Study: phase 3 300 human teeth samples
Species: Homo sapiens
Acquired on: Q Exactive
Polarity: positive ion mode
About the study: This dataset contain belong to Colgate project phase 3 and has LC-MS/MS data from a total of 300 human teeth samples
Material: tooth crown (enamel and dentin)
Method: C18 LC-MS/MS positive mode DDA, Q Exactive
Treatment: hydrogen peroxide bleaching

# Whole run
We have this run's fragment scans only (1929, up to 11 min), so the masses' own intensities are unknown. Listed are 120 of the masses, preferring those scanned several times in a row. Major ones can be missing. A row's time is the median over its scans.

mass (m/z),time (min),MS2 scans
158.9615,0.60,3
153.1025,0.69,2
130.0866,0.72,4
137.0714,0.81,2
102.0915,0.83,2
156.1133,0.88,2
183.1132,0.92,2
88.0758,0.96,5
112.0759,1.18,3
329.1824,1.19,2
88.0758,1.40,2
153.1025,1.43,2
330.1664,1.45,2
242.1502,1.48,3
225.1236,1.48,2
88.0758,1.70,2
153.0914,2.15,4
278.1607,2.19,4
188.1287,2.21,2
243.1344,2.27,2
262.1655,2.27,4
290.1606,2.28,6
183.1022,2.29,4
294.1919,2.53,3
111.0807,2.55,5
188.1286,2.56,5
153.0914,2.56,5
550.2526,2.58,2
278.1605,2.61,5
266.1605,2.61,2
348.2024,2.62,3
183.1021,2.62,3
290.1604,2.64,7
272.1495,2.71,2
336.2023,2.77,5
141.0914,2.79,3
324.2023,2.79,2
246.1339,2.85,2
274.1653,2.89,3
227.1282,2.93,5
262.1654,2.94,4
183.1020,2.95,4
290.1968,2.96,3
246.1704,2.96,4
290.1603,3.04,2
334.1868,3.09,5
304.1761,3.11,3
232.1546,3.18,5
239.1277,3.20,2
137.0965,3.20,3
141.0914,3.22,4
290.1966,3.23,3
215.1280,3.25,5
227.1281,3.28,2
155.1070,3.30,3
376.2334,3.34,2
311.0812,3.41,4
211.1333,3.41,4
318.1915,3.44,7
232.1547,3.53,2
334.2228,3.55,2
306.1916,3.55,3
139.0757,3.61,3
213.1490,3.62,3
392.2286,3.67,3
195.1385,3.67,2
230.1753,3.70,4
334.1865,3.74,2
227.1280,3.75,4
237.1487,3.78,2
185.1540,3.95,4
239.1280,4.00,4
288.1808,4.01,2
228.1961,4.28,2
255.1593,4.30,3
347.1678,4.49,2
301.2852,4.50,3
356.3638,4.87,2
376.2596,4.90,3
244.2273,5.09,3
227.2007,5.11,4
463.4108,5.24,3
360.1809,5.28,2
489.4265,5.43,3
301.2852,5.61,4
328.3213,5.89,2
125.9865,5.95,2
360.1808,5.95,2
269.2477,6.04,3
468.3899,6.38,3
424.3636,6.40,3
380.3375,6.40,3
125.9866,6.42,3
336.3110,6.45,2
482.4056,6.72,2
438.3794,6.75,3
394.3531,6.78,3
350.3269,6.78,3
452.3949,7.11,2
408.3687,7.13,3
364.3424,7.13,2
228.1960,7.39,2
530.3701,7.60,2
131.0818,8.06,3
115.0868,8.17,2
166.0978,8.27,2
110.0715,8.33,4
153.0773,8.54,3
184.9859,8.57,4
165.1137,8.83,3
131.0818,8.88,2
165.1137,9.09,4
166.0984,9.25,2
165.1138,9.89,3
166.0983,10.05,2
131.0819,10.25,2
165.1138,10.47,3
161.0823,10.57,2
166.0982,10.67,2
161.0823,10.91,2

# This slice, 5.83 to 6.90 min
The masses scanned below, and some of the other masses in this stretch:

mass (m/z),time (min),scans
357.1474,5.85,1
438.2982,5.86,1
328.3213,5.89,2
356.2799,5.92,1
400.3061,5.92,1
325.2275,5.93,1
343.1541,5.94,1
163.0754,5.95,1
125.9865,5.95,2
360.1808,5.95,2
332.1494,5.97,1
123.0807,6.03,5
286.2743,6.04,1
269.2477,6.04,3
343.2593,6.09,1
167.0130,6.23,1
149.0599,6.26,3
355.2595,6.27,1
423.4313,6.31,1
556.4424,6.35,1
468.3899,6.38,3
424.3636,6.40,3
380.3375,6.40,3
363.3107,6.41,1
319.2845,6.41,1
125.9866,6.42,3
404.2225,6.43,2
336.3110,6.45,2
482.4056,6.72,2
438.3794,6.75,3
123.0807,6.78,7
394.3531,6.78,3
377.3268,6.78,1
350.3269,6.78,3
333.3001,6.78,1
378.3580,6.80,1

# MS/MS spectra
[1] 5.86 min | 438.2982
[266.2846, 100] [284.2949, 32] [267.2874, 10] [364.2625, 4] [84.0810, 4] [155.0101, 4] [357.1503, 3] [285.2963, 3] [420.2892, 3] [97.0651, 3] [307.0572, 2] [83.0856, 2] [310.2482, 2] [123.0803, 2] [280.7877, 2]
C21H44NO6P, seen as [M+H]+: LPE O-16:1.
Peak assignments: 420.2892: C21H43NO5P+; 364.2625: C18H39NO4P+; 284.2949: C18H38NO+; 266.2846: C18H36N+; 155.0101: C3H8O5P+; 84.0810: C5H10N+; 83.0856: C6H11+

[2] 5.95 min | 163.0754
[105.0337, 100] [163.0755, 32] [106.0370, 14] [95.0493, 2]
Ion formula C10H11O2+; adduct and structure open. Possibly formed in the source. Confidence 1.00.
Peak assignments: 163.0755: C10H11O2+ (precursor); 105.0337: C7H5O+

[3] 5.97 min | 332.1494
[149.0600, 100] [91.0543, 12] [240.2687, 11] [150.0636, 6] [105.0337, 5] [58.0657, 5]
Likely formula C18H18O5 ([M+NH4]+, ion C18H22NO5+). Confidence 0.98.
Peak assignments: 149.0600: C9H9O2+; 105.0337: C7H5O+; 91.0543: C7H7+
Possible structures for C18H18O5 [M+NH4]+ (probability): Diethylene glycol dibenzoate, O=C(OCCOCCOC(=O)c1ccccc1)c1ccccc1: 32%; 2-phenyl-2-[(2-phenyl-1,3-dioxolan-2-yl)oxy]-1,3-dioxolane, c1ccc(C2(OC3(c4ccccc4)OCCO3)OCCO2)cc1: 4%; none of these: 64%

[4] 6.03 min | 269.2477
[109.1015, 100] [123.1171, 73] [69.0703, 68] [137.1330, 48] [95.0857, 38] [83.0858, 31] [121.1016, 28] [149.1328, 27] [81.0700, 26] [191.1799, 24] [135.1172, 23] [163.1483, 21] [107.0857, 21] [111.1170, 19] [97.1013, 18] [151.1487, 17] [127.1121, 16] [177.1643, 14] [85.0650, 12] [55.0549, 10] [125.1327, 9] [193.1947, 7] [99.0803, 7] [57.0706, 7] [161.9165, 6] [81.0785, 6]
Likely formula C17H32O2 ([M+H]+, ion C17H33O2+). Confidence 0.86.
Peak assignments: 193.1947: C14H25+; 191.1799: C14H23+; 151.1487: C11H19+; 137.1330: C10H17+; 135.1172: C10H15+; 127.1121: C8H15O+; 125.1327: C9H17+; 123.1171: C9H15+; 121.1016: C9H13+; 111.1170: C8H15+; 109.1015: C8H13+; 107.0857: C8H11+; 99.0803: C6H11O+; 97.1013: C7H13+; 95.0857: C7H11+; 85.0650: C5H9O+; 83.0858: C6H11+; 81.0700: C6H9+; 69.0703: C5H9+; 57.0706: C4H9+; 55.0549: C4H7+
Possible structures for C17H32O2 [M+H]+ (probability): CC(O)CC1C(C)(O)CCC2C(C)(C)CCCC21C: 16%; none of these: 84%

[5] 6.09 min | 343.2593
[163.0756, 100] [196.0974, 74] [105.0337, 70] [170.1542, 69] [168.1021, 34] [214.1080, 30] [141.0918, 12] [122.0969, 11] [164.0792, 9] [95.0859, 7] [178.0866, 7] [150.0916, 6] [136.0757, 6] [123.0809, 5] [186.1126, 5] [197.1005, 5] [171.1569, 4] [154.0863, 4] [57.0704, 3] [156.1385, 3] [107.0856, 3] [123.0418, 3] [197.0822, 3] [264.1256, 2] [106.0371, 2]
Likely formula C18H31NO4 ([M+NH4]+, ion C18H35N2O4+). Confidence 0.91.
Peak assignments: 214.1080: C10H16NO4+; 186.1126: C9H16NO3+; 178.0866: C10H12NO2+; 170.1542: C10H20NO+; 168.1021: C9H14NO2+; 163.0756: C10H11O2+; 154.0863: C8H12NO2+; 150.0916: C9H12NO+; 141.0918: C8H13O2+; 136.0757: C8H10NO+; 123.0809: C8H11O+; 122.0969: C8H12N+; 105.0337: C7H5O+; 95.0859: C7H11+

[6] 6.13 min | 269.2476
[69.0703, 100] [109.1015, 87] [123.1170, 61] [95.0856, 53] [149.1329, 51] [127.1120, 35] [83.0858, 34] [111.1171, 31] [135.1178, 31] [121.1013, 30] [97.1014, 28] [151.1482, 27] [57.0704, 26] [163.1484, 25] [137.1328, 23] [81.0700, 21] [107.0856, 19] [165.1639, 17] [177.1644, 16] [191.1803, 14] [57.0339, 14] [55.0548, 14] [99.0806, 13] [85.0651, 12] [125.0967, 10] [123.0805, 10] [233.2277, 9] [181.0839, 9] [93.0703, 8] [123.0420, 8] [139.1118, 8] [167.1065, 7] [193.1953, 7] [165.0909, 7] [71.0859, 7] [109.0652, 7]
Likely formula C17H32O2 ([M+H]+, ion C17H33O2+). Confidence 0.85.
Peak assignments: 233.2277: C17H29+; 193.1953: C14H25+; 191.1803: C14H23+; 165.1639: C12H21+; 151.1482: C11H19+; 139.1118: C9H15O+; 137.1328: C10H17+; 135.1178: C10H15+; 127.1120: C8H15O+; 125.0967: C8H13O+; 123.1170: C9H15+; 123.0805: C8H11O+; 121.1013: C9H13+; 111.1171: C8H15+; 109.1015: C8H13+; 109.0652: C7H9O+; 107.0856: C8H11+; 99.0806: C6H11O+; 97.1014: C7H13+; 95.0856: C7H11+; 93.0703: C7H9+; 85.0651: C5H9O+; 83.0858: C6H11+; 81.0700: C6H9+; 71.0859: C5H11+; 69.0703: C5H9+; 57.0704: C4H9+; 57.0339: C3H5O+; 55.0548: C4H7+
Possible structures for C17H32O2 [M+H]+ (probability): CC(O)CC1C(C)(O)CCC2C(C)(C)CCCC21C: 16%; none of these: 84%

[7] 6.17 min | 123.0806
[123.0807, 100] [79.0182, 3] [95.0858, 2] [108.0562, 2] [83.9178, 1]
Likely formula C8H10O ([M+H]+, ion C8H11O+). Confidence 0.94.
Peak assignments: 123.0807: C8H11O+ (precursor); 95.0858: C7H11+; 79.0182: C5H3O+
Possible structures for C8H10O [M+H]+ (probability): 4-Methylbenzyl alcohol, Cc1ccc(CO)cc1: 14%; 3-methylbenzyl alcohol, Cc1cccc(CO)c1: 10%; Methylenomycin B, C=C1CC(C)=C(C)C1=O: 7%; 6-methylcyclohexa-1,3-diene-1-carbaldehyde, CC1CC=CC=C1C=O: 3%; none of these: 66%

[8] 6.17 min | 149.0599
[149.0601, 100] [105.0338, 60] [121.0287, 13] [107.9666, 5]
Likely formula C9H8O2 ([M+H]+, ion C9H9O2+). Confidence 0.96.
Peak assignments: 149.0601: C9H9O2+ (precursor); 121.0287: C7H5O2+; 105.0338: C7H5O+
Possible structures for C9H8O2 [M+H]+ (probability): Vinyl benzoate, C=COC(=O)c1ccccc1: 30%; 2,3-dihydrocyclohepta[b][1,4]dioxine, C1=CC=CC2=C(C=1)OCCO2: 4%; none of these: 66%

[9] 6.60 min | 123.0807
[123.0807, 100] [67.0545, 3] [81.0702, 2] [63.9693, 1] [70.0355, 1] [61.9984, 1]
Ion formula C8H11O+; adduct and structure open. Confidence 0.98.
Peak assignments: 123.0807: C8H11O+ (precursor); 81.0702: C6H9+; 67.0545: C5H7+

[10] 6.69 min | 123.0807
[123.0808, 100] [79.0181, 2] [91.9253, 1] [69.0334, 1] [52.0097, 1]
Likely formula C8H10O ([M+H]+, ion C8H11O+). Confidence 0.94.
Peak assignments: 123.0808: C8H11O+ (precursor); 79.0181: C5H3O+; 69.0334: C4H5O+
Possible structures for C8H10O [M+H]+ (probability): 2-Methylbenzyl alcohol, Cc1ccccc1CO: 25%; 4-Methylbenzyl alcohol, Cc1ccc(CO)cc1: 12%; Benzyl methyl ether, COCc1ccccc1: 6%; 3-methylbenzyl alcohol, Cc1cccc(CO)c1: 4%; none of these: 53%

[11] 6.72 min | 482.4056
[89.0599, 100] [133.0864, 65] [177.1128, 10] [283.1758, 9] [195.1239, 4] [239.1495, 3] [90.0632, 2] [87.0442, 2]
Likely formula C25H52O7 ([M+NH4]+, ion C25H56NO7+). Confidence 0.92. Class: Organooxygen compounds.
Peak assignments: 283.1758: C12H27O7+
Possible structures for C25H52O7 [M+NH4]+ (probability): CCCCCCCCCCCCCOCCOCCOCCOCCOCCOCCO: 28%; CCCCCCCCCCCC(C)OCCOCCOCCOCCOCCOCCO (in silico): 6%; none of these: 66%

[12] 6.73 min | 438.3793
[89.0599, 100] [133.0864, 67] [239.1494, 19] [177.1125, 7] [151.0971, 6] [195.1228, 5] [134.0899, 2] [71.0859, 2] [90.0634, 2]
Likely formula C23H48O6 ([M+NH4]+, ion C23H52NO6+). Confidence 0.90. Class: Organooxygen compounds.
Peak assignments: 239.1494: C10H23O6+; 195.1228: C8H19O5+; 151.0971: C6H15O4+
Possible structures for C23H48O6 [M+NH4]+ (probability): 2-[2-[2-[2-(2-tridecoxyethoxy)ethoxy]ethoxy]ethoxy]ethanol, CCCCCCCCCCCCCOCCOCCOCCOCCOCCO: 13%; CCCCCCCCCCCC(C)OCCOCCOCCOCCOCCO (in silico): 8%; CCCCCCCC(CCCCC)OCCOCCOCCOCCOCCO: 3%; none of these: 76%

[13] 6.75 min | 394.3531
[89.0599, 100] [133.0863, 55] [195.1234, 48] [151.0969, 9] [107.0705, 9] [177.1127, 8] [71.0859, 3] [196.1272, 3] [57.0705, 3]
Likely formula C21H44O5 ([M+NH4]+, ion C21H48NO5+). Confidence 0.98.
Peak assignments: 195.1234: C8H19O5+; 151.0969: C6H15O4+; 107.0705: C4H11O3+
Possible structures for C21H44O5 [M+NH4]+ (probability): 2-[2-[2-(2-tridecoxyethoxy)ethoxy]ethoxy]ethanol, CCCCCCCCCCCCCOCCOCCOCCOCCO: 13%; 2-[2-[2-(2-tridecan-7-yloxyethoxy)ethoxy]ethoxy]ethanol, CCCCCCC(CCCCCC)OCCOCCOCCOCCO: 6%; CCCCCCCCCCCC(C)OCCOCCOCCOCCO (in silico): 4%; none of these: 77%

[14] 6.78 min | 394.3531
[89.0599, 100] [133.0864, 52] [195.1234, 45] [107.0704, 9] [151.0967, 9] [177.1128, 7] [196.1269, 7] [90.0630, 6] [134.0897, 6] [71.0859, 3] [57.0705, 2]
Likely formula C21H44O5 ([M+NH4]+, ion C21H48NO5+). Confidence 0.98. Class: Organooxygen compounds.
Peak assignments: 195.1234: C8H19O5+; 151.0967: C6H15O4+; 107.0704: C4H11O3+
Possible structures for C21H44O5 [M+NH4]+ (probability): 2-[2-[2-(2-tridecoxyethoxy)ethoxy]ethoxy]ethanol, CCCCCCCCCCCCCOCCOCCOCCOCCO: 13%; 2-[2-[2-(2-tridecan-7-yloxyethoxy)ethoxy]ethoxy]ethanol, CCCCCCC(CCCCCC)OCCOCCOCCOCCO: 6%; CCCCCCCCCCCC(C)OCCOCCOCCOCCO (in silico): 4%; none of these: 77%

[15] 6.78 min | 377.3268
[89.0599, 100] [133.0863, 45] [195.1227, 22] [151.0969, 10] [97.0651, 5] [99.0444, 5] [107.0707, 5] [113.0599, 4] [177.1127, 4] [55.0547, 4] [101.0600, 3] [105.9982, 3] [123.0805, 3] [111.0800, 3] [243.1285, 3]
Appears at about the same time as scan 13, and together they fit one molecule, C21H44O5, as [M+NH4]+ there and [M+H]+ here. [M+H]+ of C21H44O5; a weak lead is 2-[2-[2-(2-tridecoxyethoxy)ethoxy]ethoxy]ethanol, CCCCCCCCCCCCCOCCOCCOCCOCCO or something close to it. Confidence 0.51. Class: Organooxygen compounds.
Peak assignments: 195.1227: C8H19O5+; 151.0969: C6H15O4+; 107.0707: C4H11O3+; 99.0444: C5H7O2+; 97.0651: C6H9O+
Possible structures for C21H44O5 [M+H]+ (probability): 2-[2-[2-(2-tridecoxyethoxy)ethoxy]ethoxy]ethanol, CCCCCCCCCCCCCOCCOCCOCCOCCO: 42%; none of these: 58%

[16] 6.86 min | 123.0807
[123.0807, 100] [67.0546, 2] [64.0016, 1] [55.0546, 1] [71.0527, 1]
Ion formula C8H11O+; adduct and structure open. Confidence 0.99.
Peak assignments: 123.0807: C8H11O+ (precursor); 67.0546: C5H7+; 55.0546: C4H7+

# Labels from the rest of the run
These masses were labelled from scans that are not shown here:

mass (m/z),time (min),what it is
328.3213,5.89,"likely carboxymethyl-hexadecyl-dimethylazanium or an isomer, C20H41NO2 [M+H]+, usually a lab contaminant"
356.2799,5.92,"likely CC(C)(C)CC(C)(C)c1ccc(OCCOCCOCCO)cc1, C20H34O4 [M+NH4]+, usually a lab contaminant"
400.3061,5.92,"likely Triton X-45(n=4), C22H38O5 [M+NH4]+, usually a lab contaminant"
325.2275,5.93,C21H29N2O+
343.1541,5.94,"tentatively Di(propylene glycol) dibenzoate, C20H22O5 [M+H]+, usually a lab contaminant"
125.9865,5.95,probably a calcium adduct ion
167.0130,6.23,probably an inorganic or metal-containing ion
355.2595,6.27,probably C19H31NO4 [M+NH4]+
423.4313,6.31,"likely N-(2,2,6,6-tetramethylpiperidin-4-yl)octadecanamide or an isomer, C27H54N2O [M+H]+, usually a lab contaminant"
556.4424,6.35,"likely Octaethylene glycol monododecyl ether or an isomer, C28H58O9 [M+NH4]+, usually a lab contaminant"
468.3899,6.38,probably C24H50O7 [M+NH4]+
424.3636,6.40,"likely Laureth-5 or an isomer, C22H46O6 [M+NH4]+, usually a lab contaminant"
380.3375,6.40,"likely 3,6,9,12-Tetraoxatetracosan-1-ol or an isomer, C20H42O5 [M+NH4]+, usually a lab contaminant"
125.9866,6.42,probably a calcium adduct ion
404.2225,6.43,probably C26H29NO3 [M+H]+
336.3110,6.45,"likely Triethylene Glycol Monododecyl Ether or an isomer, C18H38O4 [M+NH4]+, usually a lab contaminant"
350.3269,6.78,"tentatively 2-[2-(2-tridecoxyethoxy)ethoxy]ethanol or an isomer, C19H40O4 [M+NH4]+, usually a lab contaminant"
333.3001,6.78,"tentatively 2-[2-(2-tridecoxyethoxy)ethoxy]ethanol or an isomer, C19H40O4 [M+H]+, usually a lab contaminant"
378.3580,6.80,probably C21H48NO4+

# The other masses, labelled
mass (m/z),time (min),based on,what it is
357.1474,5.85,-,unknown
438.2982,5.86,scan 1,"putatively LPE O-16:1, C21H44NO6P [M+H]+"
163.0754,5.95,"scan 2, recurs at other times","C10H11O2+ (perhaps background, or a peak's tail)"
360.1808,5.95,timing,"probably [M+NH4]+ of the molecule that gives 343.1541 (tentatively Di(propylene glycol) dibenzoate), usually a lab contaminant"
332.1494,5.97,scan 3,probably C18H18O5 [M+NH4]+
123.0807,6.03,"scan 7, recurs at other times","probably C8H10O [M+H]+ (perhaps background, or a peak's tail)"
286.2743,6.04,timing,probably [M+NH4]+ of the molecule that gives 269.2477 (C17H32O2)
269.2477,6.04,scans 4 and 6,probably C17H32O2 [M+H]+
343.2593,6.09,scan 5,probably C18H31NO4 [M+NH4]+
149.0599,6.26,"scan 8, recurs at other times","probably C9H8O2 [M+H]+ (perhaps background, or a peak's tail)"
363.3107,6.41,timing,"probably [M+H]+ of the molecule that gives 380.3375 (likely 3,6,9,12-Tetraoxatetracosan-1-ol or an isomer), usually a lab contaminant"
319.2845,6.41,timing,"probably [M+H]+ of the molecule that gives 336.3110 (likely Triethylene Glycol Monododecyl Ether or an isomer), usually a lab contaminant"
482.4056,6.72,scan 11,probably C25H52O7 [M+NH4]+
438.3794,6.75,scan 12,probably C23H48O6 [M+NH4]+
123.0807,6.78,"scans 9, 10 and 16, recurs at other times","probably C8H10O [M+H]+ (perhaps background, or a peak's tail)"
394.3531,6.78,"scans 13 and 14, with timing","probably [M+NH4]+ of the molecule that gives 377.3268 (C21H44O5), usually a lab contaminant"
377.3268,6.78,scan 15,"tentatively 2-[2-[2-(2-tridecoxyethoxy)ethoxy]ethoxy]ethanol or an isomer, C21H44O5 [M+H]+, usually a lab contaminant"

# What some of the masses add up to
- At 5.94 min, 2 masses probably come from one molecule, tentatively Di(propylene glycol) dibenzoate (C20H22O5), usually a lab contaminant: 343.1541 [M+H]+ and 360.1808 [M+NH4]+.
- At 6.04 min, 2 masses probably come from one molecule, C17H32O2: 269.2477 [M+H]+ and 286.2743 [M+NH4]+.
- At 6.40 min, 2 masses probably come from one molecule, likely 3,6,9,12-Tetraoxatetracosan-1-ol or an isomer (C20H42O5), usually a lab contaminant: 380.3375 [M+NH4]+ and 363.3107 [M+H]+.
- At 6.45 min, 2 masses probably come from one molecule, likely Triethylene Glycol Monododecyl Ether or an isomer (C18H38O4), usually a lab contaminant: 336.3110 [M+NH4]+ and 319.2845 [M+H]+.
- At 6.78 min, 2 masses probably come from one molecule, tentatively 2-[2-[2-(2-tridecoxyethoxy)ethoxy]ethoxy]ethanol or an isomer (C21H44O5), usually a lab contaminant: 377.3268 [M+H]+ and 394.3531 [M+NH4]+.